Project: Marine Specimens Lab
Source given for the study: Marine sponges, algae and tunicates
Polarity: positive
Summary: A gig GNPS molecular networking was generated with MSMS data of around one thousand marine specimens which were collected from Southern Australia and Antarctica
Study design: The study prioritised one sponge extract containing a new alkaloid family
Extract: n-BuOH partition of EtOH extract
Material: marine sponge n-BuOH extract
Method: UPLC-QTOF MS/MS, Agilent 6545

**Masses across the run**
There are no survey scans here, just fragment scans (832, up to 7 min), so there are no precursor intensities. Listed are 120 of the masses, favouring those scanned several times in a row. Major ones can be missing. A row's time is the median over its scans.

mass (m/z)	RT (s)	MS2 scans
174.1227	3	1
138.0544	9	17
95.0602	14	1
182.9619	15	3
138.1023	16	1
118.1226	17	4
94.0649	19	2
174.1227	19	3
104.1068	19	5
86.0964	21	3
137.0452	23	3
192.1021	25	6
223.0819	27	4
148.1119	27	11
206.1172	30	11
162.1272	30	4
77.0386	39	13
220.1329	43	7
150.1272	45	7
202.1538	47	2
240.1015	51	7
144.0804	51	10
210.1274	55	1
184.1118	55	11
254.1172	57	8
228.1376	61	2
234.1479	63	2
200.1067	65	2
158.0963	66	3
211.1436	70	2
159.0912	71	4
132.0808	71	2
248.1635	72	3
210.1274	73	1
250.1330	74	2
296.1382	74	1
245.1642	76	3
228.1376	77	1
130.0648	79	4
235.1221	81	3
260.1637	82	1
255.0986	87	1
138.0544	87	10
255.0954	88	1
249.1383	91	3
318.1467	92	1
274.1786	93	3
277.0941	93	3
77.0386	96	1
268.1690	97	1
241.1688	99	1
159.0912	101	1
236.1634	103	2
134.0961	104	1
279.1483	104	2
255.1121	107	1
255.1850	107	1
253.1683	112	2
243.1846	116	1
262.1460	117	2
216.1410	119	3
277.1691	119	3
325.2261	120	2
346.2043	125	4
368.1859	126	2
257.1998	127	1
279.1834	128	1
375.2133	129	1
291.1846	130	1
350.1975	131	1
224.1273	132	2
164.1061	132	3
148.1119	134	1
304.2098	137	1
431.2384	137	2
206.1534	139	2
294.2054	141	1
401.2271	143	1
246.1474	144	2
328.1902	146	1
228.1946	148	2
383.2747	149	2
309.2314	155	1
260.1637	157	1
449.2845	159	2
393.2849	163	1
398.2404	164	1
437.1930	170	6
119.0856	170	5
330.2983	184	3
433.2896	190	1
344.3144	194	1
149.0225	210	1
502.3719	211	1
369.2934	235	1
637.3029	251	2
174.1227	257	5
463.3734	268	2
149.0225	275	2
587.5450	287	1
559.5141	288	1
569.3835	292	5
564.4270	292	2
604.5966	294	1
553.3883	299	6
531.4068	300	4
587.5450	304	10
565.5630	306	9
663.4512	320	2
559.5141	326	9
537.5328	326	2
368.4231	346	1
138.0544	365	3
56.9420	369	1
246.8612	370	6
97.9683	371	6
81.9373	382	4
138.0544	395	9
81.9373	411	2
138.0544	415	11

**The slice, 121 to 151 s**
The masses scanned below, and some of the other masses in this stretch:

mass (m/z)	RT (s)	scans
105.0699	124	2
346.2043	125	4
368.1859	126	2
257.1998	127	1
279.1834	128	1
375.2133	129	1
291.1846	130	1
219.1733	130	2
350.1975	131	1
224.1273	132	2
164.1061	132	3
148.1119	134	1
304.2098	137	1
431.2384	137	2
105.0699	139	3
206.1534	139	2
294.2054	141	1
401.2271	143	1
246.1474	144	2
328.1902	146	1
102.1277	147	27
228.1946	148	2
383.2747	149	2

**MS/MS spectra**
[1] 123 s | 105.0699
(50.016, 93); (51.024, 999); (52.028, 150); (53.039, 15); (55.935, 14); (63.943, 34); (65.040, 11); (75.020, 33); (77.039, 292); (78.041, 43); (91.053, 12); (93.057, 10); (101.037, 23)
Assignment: The ion is C8H9+.
Peaks: m/z 77.039 C6H5+ | m/z 51.024 C4H3+

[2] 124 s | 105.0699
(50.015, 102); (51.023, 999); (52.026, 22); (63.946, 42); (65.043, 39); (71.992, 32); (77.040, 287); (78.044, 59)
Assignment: The ion is C8H9+.
Peaks: m/z 77.040 C6H5+ | m/z 51.023 C4H3+

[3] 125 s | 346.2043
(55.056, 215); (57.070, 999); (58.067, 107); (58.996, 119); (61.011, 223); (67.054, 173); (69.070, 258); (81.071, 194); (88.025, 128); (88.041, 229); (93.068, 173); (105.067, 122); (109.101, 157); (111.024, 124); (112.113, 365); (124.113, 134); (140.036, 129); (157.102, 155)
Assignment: Low-mass fragments fit 157.102 C12H13+, 124.113 C8H14N+, 112.113 C7H14N+, 81.071 C6H9+, 69.070 C5H9+, 67.054 C5H7+, 57.070 C4H9+, 55.056 C4H7+. Tentative formulas, best first: C17H32NO4S+, score 0.43.

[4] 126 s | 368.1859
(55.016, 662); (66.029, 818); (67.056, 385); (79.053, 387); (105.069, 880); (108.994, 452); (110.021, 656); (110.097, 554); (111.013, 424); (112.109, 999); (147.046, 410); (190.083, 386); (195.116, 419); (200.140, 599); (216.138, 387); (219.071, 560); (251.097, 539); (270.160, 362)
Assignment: Low-mass fragments fit 110.097 C7H12N+.

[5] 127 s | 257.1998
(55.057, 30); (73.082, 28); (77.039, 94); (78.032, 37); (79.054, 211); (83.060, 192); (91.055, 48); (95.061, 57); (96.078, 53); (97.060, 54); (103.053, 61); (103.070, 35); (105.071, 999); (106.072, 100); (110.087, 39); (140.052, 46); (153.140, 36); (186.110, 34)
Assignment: Low-mass fragments fit 95.061 C5H7N2+, 79.054 C6H7+, 77.039 C6H5+. Tentative formulas, best first: C17H25N2+, score 0.49.

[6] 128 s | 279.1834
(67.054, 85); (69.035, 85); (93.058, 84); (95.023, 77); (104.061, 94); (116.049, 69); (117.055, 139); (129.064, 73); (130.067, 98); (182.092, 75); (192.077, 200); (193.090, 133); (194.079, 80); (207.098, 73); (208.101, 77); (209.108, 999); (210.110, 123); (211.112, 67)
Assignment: Tentative formulas, best first: C19H23N2+, score 0.45.

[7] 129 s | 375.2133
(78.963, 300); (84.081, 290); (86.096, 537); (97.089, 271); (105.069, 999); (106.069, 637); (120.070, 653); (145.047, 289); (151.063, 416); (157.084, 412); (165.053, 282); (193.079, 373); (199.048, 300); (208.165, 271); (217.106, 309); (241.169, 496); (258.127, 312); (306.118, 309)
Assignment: Low-mass fragments fit 86.096 C5H12N+, 84.081 C5H10N+. Possible markers: 86.096 (leucine or isoleucine immonium), 84.081 (lysine or pipecolate immonium).

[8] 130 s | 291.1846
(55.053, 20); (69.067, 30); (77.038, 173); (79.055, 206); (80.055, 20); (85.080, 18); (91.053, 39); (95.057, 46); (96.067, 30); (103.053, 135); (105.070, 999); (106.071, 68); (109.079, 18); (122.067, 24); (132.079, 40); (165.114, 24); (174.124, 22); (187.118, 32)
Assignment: Likely formula C20H22N2 ([M+H]+, ion C20H23N2+).
Peaks: m/z 105.070 C8H9+ | m/z 103.053 C8H7+ | m/z 79.055 C6H7+ | m/z 77.038 C6H5+

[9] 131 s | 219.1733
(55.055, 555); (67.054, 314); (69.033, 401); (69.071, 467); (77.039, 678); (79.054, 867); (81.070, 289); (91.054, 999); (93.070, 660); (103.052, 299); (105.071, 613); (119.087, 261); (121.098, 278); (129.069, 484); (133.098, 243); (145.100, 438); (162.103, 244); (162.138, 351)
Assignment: The ion is C15H23O+.
Peaks: m/z 145.100 C11H13+ | m/z 105.071 C8H9+ | m/z 93.070 C7H9+ | m/z 91.054 C7H7+ | m/z 81.070 C6H9+ | m/z 79.054 C6H7+ | m/z 77.039 C6H5+ | m/z 69.071 C5H9+ | m/z 69.033 C4H5O+ | m/z 67.054 C5H7+ | m/z 55.055 C4H7+

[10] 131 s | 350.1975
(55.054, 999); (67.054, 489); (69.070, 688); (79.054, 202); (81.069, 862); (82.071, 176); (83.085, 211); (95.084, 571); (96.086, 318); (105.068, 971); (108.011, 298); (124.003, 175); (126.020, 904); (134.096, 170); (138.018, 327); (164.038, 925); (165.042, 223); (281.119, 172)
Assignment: Low-mass fragments fit 134.096 C9H12N+, 83.085 C6H11+, 69.070 C5H9+, 67.054 C5H7+, 55.054 C4H7+.

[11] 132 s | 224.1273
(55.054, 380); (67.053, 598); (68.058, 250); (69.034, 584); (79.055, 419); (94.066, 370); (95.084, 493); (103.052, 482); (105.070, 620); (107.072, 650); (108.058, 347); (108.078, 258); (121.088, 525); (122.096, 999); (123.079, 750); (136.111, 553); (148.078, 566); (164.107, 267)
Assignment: The ion is C12H18NO3+.
Peaks: m/z 164.107 C10H14NO+ | m/z 136.111 C9H14N+ | m/z 123.079 C8H11O+ | m/z 122.096 C8H12N+ | m/z 105.070 C8H9+ | m/z 95.084 C7H11+ | m/z 94.066 C6H8N+ | m/z 79.055 C6H7+ | m/z 69.034 C4H5O+ | m/z 67.053 C5H7+ | m/z 55.054 C4H7+

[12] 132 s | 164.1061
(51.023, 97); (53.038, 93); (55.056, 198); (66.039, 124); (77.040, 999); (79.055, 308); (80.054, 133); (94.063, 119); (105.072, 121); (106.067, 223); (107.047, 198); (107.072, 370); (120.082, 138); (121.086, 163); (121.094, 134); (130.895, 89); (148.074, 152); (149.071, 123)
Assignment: Likely formula C10H13NO ([M+H]+, ion C10H14NO+). This scan alone may not settle the call.
Peaks: m/z 79.055 C6H7+ | m/z 77.040 C6H5+ | m/z 55.056 C4H7+ | m/z 53.038 C4H5+ | m/z 51.023 C4H3+

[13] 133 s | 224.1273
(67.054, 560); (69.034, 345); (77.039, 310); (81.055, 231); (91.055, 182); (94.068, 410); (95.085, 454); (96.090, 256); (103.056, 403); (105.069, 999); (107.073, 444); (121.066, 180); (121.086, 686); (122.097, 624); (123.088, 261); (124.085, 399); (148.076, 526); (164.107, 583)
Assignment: The ion is C12H18NO3+.
Peaks: m/z 164.107 C10H14NO+ | m/z 148.076 C9H10NO+ | m/z 122.097 C8H12N+ | m/z 121.086 C5H13O3+ | m/z 121.066 C8H9O+ | m/z 105.069 C8H9+ | m/z 95.085 C7H11+ | m/z 91.055 C7H7+ | m/z 77.039 C6H5+ | m/z 69.034 C4H5O+ | m/z 67.054 C5H7+

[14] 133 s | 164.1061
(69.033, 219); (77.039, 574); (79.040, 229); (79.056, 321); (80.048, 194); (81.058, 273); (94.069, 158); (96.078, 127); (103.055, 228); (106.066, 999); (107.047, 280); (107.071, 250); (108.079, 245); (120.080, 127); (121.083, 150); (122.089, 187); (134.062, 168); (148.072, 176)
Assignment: Likely formula C10H13NO ([M+H]+, ion C10H14NO+).
Peaks: m/z 120.080 C8H10N+ | m/z 106.066 C7H8N+ | m/z 103.055 C8H7+ | m/z 80.048 C5H6N+ | m/z 79.056 C6H7+ | m/z 77.039 C6H5+ | m/z 69.033 C4H5O+

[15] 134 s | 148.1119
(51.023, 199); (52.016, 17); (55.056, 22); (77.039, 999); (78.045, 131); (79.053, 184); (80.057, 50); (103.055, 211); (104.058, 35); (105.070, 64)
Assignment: The ion is C10H14N+.
Peaks: m/z 105.070 C8H9+ | m/z 103.055 C8H7+ | m/z 79.053 C6H7+ | m/z 77.039 C6H5+ | m/z 51.023 C4H3+

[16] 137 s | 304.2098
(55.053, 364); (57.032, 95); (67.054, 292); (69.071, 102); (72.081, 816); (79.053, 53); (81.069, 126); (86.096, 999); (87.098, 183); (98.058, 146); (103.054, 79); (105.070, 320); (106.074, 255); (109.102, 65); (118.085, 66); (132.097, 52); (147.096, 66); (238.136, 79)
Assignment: Tentative formulas, best first: C15H30NO5+, score 0.58. Assuming C15H30NO5+: fragment formulas: 118.085 C5H12NO2+, 109.102 C8H13+, 105.070 C8H9+, 103.054 C8H7+, 86.096 C5H12N+, 81.069 C6H9+, 79.053 C6H7+, 72.081 C4H10N+, 69.071 C5H9+, 67.054 C5H7+, 57.032 C3H5O+, 55.053 C4H7+.

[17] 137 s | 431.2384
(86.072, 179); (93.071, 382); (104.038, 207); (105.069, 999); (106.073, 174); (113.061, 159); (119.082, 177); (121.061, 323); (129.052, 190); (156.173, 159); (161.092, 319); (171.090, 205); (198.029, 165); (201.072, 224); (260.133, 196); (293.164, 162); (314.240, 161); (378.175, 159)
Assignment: Low-mass fragments fit 93.071 C7H9+.

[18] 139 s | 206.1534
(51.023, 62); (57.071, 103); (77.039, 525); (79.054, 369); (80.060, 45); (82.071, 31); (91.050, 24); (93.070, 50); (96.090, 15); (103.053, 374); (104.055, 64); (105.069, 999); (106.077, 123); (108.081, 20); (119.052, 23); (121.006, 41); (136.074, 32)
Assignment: The ion is C13H20NO+.
Peaks: m/z 105.069 C8H9+ | m/z 103.053 C8H7+ | m/z 93.070 C7H9+ | m/z 79.054 C6H7+ | m/z 77.039 C6H5+ | m/z 57.071 C4H9+ | m/z 51.023 C4H3+

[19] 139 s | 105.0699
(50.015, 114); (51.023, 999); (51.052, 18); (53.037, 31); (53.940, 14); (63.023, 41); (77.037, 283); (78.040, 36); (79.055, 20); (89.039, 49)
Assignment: The ion is C8H9+.
Peaks: m/z 89.039 C7H5+ | m/z 77.037 C6H5+ | m/z 63.023 C5H3+ | m/z 51.023 C4H3+

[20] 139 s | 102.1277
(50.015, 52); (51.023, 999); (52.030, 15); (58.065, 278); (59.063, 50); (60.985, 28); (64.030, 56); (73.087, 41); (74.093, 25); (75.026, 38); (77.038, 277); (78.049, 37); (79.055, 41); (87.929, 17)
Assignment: Likely formula C6H15N ([M+H]+, ion C6H16N+).

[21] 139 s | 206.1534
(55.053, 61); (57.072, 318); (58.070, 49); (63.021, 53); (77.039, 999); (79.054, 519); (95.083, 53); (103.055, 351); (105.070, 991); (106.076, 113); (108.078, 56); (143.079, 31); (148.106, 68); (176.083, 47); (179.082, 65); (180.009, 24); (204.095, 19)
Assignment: The ion is C13H20NO+.
Peaks: m/z 105.070 C8H9+ | m/z 103.055 C8H7+ | m/z 79.054 C6H7+ | m/z 77.039 C6H5+ | m/z 55.053 C4H7+

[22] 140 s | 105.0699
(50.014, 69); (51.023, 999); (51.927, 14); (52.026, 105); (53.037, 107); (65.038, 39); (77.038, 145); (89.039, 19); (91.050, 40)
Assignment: The ion is C8H9+.
Peaks: m/z 77.038 C6H5+ | m/z 53.037 C4H5+ | m/z 51.023 C4H3+

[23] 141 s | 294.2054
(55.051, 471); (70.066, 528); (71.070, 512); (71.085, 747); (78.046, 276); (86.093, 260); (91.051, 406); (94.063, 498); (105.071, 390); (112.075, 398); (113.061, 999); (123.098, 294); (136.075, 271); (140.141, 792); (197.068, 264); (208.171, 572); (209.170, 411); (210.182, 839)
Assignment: Tentative composition C17H28NO3+.

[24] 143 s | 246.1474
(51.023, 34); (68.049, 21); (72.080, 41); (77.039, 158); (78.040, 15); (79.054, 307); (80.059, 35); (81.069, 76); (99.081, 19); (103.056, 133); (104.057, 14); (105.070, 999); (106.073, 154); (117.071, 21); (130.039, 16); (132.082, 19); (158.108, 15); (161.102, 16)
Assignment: The ion is C15H20NO2+.
Peaks: m/z 105.070 C8H9+ | m/z 81.069 C6H9+ | m/z 79.054 C6H7+ | m/z 77.039 C6H5+ | m/z 72.080 C4H10N+

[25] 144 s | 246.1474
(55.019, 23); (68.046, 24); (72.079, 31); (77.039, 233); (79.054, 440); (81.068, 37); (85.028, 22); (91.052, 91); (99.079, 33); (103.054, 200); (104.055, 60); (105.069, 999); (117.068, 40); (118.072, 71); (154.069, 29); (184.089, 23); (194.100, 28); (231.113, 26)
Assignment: The ion is C15H20NO2+.
Peaks: m/z 105.069 C8H9+ | m/z 103.054 C8H7+ | m/z 79.054 C6H7+ | m/z 77.039 C6H5+

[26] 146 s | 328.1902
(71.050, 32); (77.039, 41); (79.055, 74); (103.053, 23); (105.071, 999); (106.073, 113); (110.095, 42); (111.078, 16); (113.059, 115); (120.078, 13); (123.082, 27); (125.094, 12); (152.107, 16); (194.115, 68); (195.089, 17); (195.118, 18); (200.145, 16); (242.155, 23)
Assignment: Tentative composition C20H26NO3+.
Peaks: m/z 113.059 C6H9O2+ | m/z 110.095 C7H12N+ | m/z 105.071 C8H9+ | m/z 79.055 C6H7+ | m/z 77.039 C6H5+

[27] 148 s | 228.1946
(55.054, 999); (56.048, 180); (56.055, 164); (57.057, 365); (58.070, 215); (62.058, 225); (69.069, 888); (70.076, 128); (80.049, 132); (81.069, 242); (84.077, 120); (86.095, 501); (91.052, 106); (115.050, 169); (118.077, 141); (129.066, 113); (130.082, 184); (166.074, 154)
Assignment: Likely formula C13H25NO2 ([M+H]+, ion C13H26NO2+).
Peaks: m/z 86.095 C5H12N+ | m/z 81.069 C6H9+ | m/z 80.049 C5H6N+ | m/z 69.069 C5H9+ | m/z 55.054 C4H7+

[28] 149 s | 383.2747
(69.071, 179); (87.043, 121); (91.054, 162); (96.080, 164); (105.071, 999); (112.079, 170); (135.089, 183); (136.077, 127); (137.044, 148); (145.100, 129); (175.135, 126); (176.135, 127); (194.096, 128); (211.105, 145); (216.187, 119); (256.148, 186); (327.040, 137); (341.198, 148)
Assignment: Tentative composition C20H40NaO5+. This spectrum alone may not be enough to confirm it. Much of the strong signal is not assigned to this ion.

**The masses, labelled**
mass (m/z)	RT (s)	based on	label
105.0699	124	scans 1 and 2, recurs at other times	C8H9+ (perhaps background, or a peak's tail)
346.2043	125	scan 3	unassigned
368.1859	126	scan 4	unassigned
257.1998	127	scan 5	unassigned
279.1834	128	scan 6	unassigned
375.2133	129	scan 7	unassigned
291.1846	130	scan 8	probably C20H22N2 [M+H]+
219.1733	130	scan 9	C15H23O+
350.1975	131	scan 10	unassigned
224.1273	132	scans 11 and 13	C12H18NO3+
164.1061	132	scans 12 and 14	probably C10H13NO [M+H]+
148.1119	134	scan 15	C10H14N+
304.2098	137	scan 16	unassigned
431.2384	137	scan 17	unassigned
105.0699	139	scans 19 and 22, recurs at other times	C8H9+ (perhaps background, or a peak's tail)
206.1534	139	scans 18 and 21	C13H20NO+
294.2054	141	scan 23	tentatively C17H28NO3+
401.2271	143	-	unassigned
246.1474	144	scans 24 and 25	C15H20NO2+
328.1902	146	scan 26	tentatively C20H26NO3+
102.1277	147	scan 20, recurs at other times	probably C6H15N [M+H]+ (perhaps background, or a peak's tail)
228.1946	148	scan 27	probably C13H25NO2 [M+H]+
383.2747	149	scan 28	tentatively C20H40NaO5+ (the spectrum may be mixed)